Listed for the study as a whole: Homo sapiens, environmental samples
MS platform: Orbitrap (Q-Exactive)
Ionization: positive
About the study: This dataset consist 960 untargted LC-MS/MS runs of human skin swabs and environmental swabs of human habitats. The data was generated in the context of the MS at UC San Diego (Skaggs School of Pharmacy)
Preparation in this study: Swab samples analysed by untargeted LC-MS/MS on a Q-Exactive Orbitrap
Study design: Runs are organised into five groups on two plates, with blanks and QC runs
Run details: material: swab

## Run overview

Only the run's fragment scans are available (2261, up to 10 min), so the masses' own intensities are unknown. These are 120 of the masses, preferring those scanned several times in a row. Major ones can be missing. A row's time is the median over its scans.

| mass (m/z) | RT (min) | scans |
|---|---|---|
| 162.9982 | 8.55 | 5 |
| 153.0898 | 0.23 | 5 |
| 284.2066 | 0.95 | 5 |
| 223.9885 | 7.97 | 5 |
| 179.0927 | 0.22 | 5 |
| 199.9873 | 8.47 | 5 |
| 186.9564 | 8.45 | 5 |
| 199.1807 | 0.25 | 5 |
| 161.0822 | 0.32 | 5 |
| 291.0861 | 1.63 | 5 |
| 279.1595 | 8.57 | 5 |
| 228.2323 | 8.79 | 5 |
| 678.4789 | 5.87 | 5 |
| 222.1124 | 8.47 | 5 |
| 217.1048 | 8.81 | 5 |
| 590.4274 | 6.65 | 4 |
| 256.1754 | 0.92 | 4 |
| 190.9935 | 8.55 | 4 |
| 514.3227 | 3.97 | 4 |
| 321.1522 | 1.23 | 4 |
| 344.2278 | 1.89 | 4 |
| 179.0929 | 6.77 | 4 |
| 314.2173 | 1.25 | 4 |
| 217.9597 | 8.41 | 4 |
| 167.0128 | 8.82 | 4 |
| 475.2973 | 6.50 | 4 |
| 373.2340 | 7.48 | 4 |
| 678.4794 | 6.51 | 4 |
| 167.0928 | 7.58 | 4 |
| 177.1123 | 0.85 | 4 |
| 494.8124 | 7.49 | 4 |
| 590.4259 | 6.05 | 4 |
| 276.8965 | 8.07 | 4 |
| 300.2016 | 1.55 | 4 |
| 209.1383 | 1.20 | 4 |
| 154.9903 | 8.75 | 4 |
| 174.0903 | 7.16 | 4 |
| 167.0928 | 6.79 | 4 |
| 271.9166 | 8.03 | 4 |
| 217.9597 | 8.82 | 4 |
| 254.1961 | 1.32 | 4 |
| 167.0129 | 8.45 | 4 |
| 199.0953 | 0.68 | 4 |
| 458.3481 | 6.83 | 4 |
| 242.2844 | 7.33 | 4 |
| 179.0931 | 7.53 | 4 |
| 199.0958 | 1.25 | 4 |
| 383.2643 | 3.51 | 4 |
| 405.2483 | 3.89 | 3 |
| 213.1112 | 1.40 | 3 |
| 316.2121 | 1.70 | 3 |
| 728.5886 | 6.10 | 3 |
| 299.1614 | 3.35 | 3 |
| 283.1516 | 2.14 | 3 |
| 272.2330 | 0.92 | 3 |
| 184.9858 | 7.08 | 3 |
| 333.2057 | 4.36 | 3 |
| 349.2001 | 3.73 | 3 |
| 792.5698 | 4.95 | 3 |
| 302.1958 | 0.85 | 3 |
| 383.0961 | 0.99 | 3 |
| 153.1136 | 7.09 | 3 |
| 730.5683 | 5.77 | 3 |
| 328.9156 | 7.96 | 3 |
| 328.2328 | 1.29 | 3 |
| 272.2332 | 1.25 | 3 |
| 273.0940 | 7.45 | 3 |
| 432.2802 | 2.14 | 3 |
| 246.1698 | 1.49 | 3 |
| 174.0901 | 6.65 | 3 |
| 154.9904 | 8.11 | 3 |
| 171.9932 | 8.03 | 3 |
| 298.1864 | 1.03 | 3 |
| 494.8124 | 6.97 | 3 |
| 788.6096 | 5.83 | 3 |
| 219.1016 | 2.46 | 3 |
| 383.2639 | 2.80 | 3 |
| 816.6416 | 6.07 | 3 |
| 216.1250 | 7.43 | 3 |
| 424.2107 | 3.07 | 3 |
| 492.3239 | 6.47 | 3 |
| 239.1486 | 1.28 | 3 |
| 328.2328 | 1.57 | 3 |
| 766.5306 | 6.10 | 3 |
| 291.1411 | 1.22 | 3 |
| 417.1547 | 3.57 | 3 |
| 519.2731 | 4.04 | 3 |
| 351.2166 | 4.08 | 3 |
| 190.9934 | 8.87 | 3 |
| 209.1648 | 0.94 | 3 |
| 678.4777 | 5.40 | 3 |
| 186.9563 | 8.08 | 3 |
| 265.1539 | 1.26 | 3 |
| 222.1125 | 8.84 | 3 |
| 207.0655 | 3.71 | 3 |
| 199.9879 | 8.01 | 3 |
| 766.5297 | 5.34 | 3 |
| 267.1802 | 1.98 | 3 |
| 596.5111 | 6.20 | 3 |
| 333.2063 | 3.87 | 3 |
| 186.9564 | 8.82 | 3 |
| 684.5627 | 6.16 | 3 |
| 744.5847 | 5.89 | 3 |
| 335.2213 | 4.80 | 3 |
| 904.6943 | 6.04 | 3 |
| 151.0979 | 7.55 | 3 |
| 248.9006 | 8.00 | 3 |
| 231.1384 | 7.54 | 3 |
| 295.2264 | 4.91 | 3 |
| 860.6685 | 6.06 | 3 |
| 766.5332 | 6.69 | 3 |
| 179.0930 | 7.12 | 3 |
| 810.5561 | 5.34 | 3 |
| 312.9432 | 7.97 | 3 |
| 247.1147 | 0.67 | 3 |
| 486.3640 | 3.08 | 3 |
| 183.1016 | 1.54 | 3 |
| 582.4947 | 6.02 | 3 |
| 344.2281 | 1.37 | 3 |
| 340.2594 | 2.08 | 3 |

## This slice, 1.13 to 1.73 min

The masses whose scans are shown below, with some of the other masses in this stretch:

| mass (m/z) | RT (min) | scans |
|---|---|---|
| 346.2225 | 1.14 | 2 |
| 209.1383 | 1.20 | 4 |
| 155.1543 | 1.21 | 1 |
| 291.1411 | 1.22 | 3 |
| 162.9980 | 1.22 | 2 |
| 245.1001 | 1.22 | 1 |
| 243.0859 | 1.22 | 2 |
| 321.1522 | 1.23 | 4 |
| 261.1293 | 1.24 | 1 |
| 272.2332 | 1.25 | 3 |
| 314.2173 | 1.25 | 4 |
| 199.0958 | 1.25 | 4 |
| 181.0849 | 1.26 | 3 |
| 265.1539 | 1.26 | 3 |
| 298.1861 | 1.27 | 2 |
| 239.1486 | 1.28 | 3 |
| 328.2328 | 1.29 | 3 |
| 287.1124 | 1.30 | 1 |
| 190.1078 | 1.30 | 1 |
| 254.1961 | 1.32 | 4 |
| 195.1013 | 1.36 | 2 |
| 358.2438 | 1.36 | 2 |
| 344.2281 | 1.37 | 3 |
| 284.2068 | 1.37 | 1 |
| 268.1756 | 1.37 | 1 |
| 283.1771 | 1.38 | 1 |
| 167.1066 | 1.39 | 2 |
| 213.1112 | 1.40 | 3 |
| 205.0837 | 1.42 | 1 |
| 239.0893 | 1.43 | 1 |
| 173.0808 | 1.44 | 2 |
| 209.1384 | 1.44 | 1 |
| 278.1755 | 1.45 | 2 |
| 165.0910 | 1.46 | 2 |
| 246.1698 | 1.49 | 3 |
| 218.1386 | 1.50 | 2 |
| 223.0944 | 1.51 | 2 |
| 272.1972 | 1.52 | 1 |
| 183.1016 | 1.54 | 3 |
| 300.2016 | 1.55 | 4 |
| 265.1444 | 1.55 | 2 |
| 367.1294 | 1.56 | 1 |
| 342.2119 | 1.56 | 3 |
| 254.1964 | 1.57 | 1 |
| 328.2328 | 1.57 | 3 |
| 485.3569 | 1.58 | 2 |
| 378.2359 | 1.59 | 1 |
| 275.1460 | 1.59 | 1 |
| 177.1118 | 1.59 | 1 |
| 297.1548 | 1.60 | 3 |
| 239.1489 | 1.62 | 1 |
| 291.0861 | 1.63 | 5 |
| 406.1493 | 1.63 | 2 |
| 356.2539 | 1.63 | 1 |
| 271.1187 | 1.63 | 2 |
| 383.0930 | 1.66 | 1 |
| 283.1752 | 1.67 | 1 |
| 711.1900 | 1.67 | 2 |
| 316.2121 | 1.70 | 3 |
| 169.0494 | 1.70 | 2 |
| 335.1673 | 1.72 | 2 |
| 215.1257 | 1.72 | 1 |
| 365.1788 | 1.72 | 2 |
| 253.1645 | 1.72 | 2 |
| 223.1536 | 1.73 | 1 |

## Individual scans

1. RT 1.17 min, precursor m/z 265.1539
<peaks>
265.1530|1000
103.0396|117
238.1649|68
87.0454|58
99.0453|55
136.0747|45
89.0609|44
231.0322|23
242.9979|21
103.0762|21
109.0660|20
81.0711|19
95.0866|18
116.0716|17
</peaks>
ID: Fragments with one fitting formula: 103.0762 C5H11O2+, 103.0396 C4H7O3+. Formula: undetermined. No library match.

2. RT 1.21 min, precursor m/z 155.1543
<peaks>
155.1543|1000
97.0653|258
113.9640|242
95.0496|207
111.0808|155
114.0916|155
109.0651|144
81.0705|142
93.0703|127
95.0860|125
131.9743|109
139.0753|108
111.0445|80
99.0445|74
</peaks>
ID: Fragments with one fitting formula: 95.0860 C7H11+, 81.0705 C6H9+. Formula: undetermined. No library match.

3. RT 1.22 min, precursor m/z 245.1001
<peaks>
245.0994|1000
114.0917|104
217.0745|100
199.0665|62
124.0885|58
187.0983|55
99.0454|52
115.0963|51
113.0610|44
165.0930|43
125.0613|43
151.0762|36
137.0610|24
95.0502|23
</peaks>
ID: Ion formula probably C9H18NaO6+. This ion alone may not settle the call.

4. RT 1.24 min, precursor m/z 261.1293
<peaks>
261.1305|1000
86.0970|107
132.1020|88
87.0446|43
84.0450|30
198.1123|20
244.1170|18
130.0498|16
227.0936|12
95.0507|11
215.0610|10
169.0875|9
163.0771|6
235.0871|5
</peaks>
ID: Fragments with one fitting formula: 87.0446 C4H7O2+, 86.0970 C5H12N+, 84.0450 C4H6NO+. Formula: undetermined. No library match.

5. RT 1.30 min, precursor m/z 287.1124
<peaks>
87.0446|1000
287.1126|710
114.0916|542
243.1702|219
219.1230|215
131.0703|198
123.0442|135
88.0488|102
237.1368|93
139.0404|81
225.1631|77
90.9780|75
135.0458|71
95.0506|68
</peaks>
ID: Ion formula probably C13H19O7+.
Fragment ions: 87.0446 = C4H7O2+; 123.0442 = C7H7O2+; 131.0703 = C6H11O3+; 287.1126 = C13H19O7+ (precursor)

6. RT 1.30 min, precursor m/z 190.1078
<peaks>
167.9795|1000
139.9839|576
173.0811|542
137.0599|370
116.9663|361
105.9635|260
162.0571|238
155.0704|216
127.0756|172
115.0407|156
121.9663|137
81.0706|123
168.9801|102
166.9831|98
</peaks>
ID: Ion C8H16NO4+, likely [M+NH4]+ of C8H12O4; structure open. Much of the strong signal is not assigned to this ion.

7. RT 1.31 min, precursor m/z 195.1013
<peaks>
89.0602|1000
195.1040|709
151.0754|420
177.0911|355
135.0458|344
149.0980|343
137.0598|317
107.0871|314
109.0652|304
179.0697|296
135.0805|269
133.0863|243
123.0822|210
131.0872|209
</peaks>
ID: Mass differences fit H2O to 177.0911, C2H4O2 to 135.0805. Tentative formulas, best first: C11H15O3+, score 0.87. Assuming C11H15O3+: assigned product ions: 179.0697 C10H11O3+, 177.0911 C11H13O2+, 151.0754 C9H11O2+, 137.0598 C8H9O2+, 135.0805 C9H11O+, 109.0652 C7H9O+. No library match. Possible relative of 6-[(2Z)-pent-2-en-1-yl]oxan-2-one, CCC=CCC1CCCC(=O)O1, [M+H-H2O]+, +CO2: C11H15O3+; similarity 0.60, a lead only.

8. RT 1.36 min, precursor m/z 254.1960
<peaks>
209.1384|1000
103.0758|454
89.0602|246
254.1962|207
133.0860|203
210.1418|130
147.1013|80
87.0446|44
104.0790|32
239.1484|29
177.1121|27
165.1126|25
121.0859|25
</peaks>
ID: Ion C11H28NO5+, likely [M+NH4]+ of C11H24O5; structure open. Class: Organooxygen compounds.
Possible structures for C11H24O5 [M+NH4]+ (probability): 1-[2-[2-(2-ethoxyethoxy)ethoxy]ethoxy]-2-methoxyethane, CCOCCOCCOCCOCCOC (0.21); not listed (0.79)
Fragment ions: 87.0446 = C4H7O2+; 89.0602 = C4H9O2+; 103.0758 = C5H11O2+; 209.1384 = C9H21O5+ (loss of C2H7N); 254.1962 = C11H28NO5+ (precursor)

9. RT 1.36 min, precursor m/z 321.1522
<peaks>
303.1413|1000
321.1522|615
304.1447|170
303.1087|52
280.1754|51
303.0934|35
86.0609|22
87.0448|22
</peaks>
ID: Mass differences fit H2O to 303.1413. Tentative formulas, best first: C18H25O3S+, score 0.14. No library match.

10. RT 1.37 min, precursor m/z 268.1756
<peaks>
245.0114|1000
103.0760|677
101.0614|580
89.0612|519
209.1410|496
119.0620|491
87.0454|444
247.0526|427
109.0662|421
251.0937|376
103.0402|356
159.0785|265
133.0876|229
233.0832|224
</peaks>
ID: Ion formula probably C11H26NO6+. A better scan would help confirm this. Much of the strong signal is not assigned to this ion.

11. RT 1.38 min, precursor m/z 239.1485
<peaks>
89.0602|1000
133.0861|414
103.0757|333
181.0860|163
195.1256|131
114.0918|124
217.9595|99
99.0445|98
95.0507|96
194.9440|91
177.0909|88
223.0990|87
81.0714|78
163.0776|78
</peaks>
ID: [M+H]+ of C10H22O6; a weak lead is pentaethylene glycol, OCCOCCOCCOCCOCCO or something close to it.
Possible structures for C10H22O6 [M+H]+ (probability): pentaethylene glycol, OCCOCCOCCOCCOCCO (0.43); not listed (0.57)
Fragment ions: 89.0602 = C4H9O2+; 99.0445 = C5H7O2+; 103.0757 = C5H11O2+

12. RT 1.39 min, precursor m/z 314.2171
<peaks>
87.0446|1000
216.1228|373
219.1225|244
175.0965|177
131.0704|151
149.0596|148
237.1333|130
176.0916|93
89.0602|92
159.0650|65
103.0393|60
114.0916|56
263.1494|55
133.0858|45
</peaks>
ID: Ion formula probably C13H32NO7+. This ion alone may not settle the call.
Fragment ions: 87.0446 = C4H7O2+; 89.0602 = C4H9O2+; 103.0393 = C4H7O3+; 114.0916 = C6H12NO+; 131.0704 = C6H11O3+; 149.0596 = C9H9O2+; 159.0650 = C7H11O4+; 216.1228 = C10H18NO4+; 219.1225 = C10H19O5+; 237.1333 = C10H21O6+

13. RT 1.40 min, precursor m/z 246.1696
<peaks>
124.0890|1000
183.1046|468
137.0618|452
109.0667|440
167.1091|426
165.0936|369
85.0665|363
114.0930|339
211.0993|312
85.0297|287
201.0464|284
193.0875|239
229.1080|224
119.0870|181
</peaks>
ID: Ion formula probably C12H24NO4+.

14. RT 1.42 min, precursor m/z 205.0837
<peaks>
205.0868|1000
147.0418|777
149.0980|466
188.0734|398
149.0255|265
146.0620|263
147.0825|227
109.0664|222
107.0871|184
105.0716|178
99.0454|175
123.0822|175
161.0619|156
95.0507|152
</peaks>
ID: Formula: undetermined. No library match.

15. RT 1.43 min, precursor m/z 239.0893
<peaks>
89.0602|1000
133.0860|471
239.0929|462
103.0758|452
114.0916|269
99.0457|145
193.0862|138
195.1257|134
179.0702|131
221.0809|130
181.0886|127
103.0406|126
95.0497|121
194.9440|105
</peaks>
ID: Ion C10H16NaO5+, likely [M+Na]+ of C10H16O5; structure open. A better scan would help confirm this.
Fragment ions: 89.0602 = C4H9O2+; 95.0497 = C6H7O+; 103.0758 = C5H11O2+; 179.0702 = C10H11O3+

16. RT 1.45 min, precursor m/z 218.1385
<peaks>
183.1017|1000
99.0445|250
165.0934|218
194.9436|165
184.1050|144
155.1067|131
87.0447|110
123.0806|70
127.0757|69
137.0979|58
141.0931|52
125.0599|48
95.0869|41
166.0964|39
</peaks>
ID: Ion C10H20NO4+, likely [M+NH4]+ of C10H16O4; structure open. A better scan would help confirm this.
Possible structures for C10H16O4 [M+NH4]+ (probability): 6,9-dioxo-decanoic acid, CC(=O)CCC(=O)CCCCC(=O)O (0.21); not listed (0.79)
Fragment ions: 87.0447 = C4H7O2+; 99.0445 = C5H7O2+; 123.0806 = C8H11O+; 125.0599 = C7H9O2+; 127.0757 = C7H11O2+ (loss of C3H9NO2); 155.1067 = C9H15O2+ (loss of CH5NO2); 183.1017 = C10H15O3+ (loss of H2O + NH3)

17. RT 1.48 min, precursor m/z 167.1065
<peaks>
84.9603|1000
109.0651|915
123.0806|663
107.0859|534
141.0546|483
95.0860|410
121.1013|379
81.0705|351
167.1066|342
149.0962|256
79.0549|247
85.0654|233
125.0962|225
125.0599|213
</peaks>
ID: Ion C10H15O2+, likely [M+H]+ of C10H14O2; structure open.
Fragment ions: 79.0549 = C6H7+ (loss of C4H8O2); 81.0705 = C6H9+ (loss of C4H6O2); 85.0654 = C5H9O+ (loss of C5H6O); 95.0860 = C7H11+ (loss of C3H4O2); 107.0859 = C8H11+ (loss of C2H4O2); 109.0651 = C7H9O+ (loss of C3H6O); 121.1013 = C9H13+ (loss of CH2O2); 123.0806 = C8H11O+ (loss of C2H4O); 125.0599 = C7H9O2+ (loss of C3H6); 125.0962 = C8H13O+ (loss of C2H2O); 149.0962 = C10H13O+ (loss of H2O); 167.1066 = C10H15O2+ (precursor)

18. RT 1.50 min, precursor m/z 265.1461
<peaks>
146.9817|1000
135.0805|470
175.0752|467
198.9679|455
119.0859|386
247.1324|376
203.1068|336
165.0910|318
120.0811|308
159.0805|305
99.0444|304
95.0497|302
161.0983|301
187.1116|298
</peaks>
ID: Fragments with one fitting formula: 120.0811 C8H10N+, 119.0859 C9H11+. Formula: undetermined. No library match.

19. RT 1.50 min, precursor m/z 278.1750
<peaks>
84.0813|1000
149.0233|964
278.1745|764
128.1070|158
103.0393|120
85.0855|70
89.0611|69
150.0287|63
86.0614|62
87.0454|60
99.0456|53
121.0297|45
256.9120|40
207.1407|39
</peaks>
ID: Ion C16H24NO3+, likely [M+H]+ of C16H23NO3; structure open.
Possible structures for C16H23NO3 [M+H]+ (probability): COc1ccc(C2CC(O)CC3CCCCN32)cc1O (0.28); OCc1ccc(C2CC(O)CC3CCCCN32)cc1O (0.04); not listed (0.68)
Fragment ions: 84.0813 = C5H10N+; 103.0393 = C4H7O3+; 128.1070 = C7H14NO+; 149.0233 = C8H5O3+; 278.1745 = C16H24NO3+ (precursor)

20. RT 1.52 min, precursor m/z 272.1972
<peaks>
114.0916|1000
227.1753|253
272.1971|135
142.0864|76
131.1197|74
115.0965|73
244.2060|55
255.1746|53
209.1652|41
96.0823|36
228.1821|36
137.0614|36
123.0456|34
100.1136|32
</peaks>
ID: Mass differences fit CH3NO to 227.1753. Tentative formulas, best first: C13H26N3O3+, score 0.84. If right, neutral C13H25N3O3, [M+H]+. Assuming C13H26N3O3+: peaks explained: 227.1753 C12H23N2O2+, 209.1652 C12H21N2O+, 142.0864 C7H12NO2+, 114.0916 C6H12NO+. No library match.

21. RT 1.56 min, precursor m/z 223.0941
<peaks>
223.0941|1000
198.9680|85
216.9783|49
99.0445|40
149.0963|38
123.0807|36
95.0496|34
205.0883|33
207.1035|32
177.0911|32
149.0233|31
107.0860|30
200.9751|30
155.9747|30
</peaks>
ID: Elutes with scan 16, and together they fit one molecule, C10H16O4, as [M+NH4]+ there and [M+Na]+ here. The ion is then C10H16NaO4+.

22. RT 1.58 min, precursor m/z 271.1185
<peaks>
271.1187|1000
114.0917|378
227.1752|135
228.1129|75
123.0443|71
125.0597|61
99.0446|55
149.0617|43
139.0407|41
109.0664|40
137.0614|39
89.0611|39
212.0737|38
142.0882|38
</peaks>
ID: Mass differences fit HNCO to 228.1129, C6H10O4 to 125.0597, C6H10O5 to 109.0664. Fragments with one fitting formula: 125.0597 C7H9O2+, 123.0443 C7H7O2+, 114.0917 C6H12NO+, 99.0446 C5H7O2+. Formula: undetermined. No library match.

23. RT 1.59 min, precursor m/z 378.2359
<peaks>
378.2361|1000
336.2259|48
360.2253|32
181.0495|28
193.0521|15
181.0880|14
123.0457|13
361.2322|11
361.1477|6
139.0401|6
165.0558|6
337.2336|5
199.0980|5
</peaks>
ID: Ion formula probably C18H33N3NaO4+. A better scan would help confirm this.
Fragment ions: 139.0401 = C7H7O3+; 165.0558 = C9H9O3+; 181.0495 = C9H9O4+; 181.0880 = C13H11N+•; 336.2259 = C16H31N3NaO3+ (loss of C2H2O); 360.2253 = C18H31N3NaO3+ (loss of H2O); 378.2361 = C18H33N3NaO4+ (precursor)

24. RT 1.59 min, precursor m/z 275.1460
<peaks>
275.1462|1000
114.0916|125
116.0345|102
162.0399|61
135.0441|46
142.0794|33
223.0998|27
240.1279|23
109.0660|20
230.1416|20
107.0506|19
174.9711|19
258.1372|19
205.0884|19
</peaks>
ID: Ion formula probably C11H24NaO6+. This ion alone may not settle the call.

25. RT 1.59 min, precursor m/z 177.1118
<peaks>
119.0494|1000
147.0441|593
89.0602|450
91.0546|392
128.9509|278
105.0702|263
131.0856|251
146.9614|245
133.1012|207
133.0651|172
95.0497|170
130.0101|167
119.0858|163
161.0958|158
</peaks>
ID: Ion formula probably C8H17O4+. Possibly formed in the source. Much of the strong signal is not assigned to this ion.

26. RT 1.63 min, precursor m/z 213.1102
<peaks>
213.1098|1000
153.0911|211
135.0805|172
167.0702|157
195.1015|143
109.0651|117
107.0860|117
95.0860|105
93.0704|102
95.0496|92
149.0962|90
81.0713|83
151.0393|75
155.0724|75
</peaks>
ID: Ion formula probably C9H18NaO4+. The call may need more than this one scan.

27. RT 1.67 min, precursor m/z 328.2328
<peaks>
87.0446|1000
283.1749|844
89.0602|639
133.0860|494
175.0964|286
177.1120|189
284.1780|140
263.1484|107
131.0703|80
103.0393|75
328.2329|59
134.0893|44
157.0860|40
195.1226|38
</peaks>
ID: Ion C14H34NO7+, likely [M+NH4]+ of C14H30O7; structure open. Class: Organooxygen compounds.
Fragment ions: 87.0446 = C4H7O2+; 89.0602 = C4H9O2+; 103.0393 = C4H7O3+; 131.0703 = C6H11O3+; 157.0860 = C8H13O3+; 175.0964 = C8H15O4+; 177.1120 = C8H17O4+; 283.1749 = C12H27O7+ (loss of C2H7N); 328.2329 = C14H34NO7+ (precursor)

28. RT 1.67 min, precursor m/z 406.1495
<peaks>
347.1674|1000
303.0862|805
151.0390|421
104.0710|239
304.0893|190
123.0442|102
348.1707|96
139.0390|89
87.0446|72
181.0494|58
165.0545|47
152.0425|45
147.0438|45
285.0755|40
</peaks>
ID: Ion C20H24NO8+, likely [M+H]+ of C20H23NO8; structure open.
Possible structures for C20H23NO8 [M+H]+ (probability): O=C(O)CCCNCc1c(O)cc(O)c2c1OC(c1ccc(O)c(O)c1)C(O)C2 (in silico) (0.14); not listed (0.86)
Fragment ions: 87.0446 = C4H7O2+; 104.0710 = C4H10NO2+; 123.0442 = C7H7O2+; 139.0390 = C7H7O3+; 147.0438 = C9H7O2+; 151.0390 = C8H7O3+; 165.0545 = C9H9O3+; 181.0494 = C9H9O4+; 285.0755 = C16H13O5+; 303.0862 = C16H15O6+

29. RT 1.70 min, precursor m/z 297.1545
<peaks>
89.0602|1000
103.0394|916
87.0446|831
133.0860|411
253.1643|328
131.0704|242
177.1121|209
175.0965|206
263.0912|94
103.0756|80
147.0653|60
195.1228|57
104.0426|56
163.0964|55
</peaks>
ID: Likely magnesium adduct ion: MgC17H23NO2+.

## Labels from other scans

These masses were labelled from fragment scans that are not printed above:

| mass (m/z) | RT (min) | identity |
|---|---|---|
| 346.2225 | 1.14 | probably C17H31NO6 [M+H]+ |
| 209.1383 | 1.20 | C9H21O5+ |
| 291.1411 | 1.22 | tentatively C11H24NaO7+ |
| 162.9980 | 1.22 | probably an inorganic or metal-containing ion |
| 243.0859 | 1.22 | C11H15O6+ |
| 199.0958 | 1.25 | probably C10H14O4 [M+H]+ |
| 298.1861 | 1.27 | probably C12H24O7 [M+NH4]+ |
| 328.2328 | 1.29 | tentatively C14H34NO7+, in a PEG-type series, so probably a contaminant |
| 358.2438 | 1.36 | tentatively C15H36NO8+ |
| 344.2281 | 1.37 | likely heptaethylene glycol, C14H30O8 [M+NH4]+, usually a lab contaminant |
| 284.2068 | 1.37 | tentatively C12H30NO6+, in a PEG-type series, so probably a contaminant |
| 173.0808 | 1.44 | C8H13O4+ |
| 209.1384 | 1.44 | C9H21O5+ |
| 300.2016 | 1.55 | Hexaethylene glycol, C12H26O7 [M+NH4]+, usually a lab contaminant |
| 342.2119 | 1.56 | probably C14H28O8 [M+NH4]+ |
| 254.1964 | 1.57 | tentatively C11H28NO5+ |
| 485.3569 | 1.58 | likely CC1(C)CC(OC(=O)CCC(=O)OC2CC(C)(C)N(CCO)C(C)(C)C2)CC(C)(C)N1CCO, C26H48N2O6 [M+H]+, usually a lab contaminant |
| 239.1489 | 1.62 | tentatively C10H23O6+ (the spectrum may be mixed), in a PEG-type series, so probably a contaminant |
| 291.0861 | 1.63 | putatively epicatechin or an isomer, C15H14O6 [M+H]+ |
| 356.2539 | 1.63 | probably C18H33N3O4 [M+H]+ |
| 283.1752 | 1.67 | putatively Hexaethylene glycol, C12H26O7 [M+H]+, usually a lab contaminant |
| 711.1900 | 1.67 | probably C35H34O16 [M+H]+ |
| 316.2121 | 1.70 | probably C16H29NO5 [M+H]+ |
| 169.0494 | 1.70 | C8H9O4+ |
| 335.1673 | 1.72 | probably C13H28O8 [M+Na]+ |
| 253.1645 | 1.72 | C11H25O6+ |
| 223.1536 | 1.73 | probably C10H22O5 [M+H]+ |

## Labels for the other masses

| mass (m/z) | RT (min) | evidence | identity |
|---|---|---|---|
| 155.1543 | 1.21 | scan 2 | unassigned |
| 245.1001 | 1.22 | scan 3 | tentatively C9H18NaO6+ |
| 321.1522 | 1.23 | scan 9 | unassigned |
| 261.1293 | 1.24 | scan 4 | unassigned |
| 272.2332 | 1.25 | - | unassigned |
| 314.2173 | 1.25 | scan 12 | tentatively C13H32NO7+ |
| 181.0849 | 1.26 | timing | probably [M+H-H2O]+ of the molecule that gives 199.0958 (C10H14O4) |
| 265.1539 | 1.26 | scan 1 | unassigned |
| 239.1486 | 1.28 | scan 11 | tentatively pentaethylene glycol or an isomer, C10H22O6 [M+H]+, usually a lab contaminant |
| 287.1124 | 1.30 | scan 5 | tentatively C13H19O7+ |
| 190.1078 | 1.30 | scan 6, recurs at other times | probably C8H12O4 [M+NH4]+ (the spectrum may be mixed) (perhaps background, or a peak's tail) |
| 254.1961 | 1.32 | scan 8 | probably C11H24O5 [M+NH4]+ |
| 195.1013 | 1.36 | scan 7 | unassigned |
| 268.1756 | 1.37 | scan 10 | tentatively C11H26NO6+ (the spectrum may be mixed) |
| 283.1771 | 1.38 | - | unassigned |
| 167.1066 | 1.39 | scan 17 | probably C10H14O2 [M+H]+ |
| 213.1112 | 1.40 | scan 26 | tentatively C9H18NaO4+ |
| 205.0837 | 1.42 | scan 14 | unassigned |
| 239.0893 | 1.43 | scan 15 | probably C10H16O5 [M+Na]+ |
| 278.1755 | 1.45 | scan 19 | probably C16H23NO3 [M+H]+ |
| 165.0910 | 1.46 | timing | probably [M+H-2H2O]+ of the molecule that gives 218.1386 (C10H16O4) |
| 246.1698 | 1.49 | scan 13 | tentatively C12H24NO4+ |
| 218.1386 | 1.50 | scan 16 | probably C10H16O4 [M+NH4]+ |
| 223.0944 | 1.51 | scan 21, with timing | probably [M+Na]+ of the molecule that gives 218.1386 (C10H16O4) |
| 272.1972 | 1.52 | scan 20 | unassigned |
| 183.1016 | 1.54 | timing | probably [M+H-H2O]+ of the molecule that gives 218.1386 (C10H16O4) |
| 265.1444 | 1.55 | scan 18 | unassigned |
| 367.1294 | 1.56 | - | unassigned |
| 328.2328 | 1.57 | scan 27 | probably C14H30O7 [M+NH4]+, in a PEG-type series, so probably a contaminant |
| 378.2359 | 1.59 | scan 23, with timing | probably [M+Na]+ of the molecule that gives 356.2539 (C18H33N3O4) |
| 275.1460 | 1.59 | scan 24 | tentatively C11H24NaO6+ |
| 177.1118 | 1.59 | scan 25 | tentatively C8H17O4+ (the spectrum may be mixed) |
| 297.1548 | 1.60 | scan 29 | probably a magnesium adduct ion |
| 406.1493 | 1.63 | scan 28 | probably C20H23NO8 [M+H]+ |
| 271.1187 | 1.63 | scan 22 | unassigned |
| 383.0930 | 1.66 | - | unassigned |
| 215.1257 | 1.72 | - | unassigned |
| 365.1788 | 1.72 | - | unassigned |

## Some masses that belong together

- At 1.25 min, 2 masses probably come from one molecule, C10H14O4: 199.0958 [M+H]+ and 181.0849 [M+H-H2O]+.
- At 1.50 min, 4 masses probably come from one molecule, C10H16O4: 218.1386 [M+NH4]+, 223.0944 [M+Na]+, 183.1016 [M+H-H2O]+ and 165.0910 [M+H-2H2O]+.
- At 1.63 min, 2 masses probably come from one molecule, C18H33N3O4: 356.2539 [M+H]+ and 378.2359 [M+Na]+.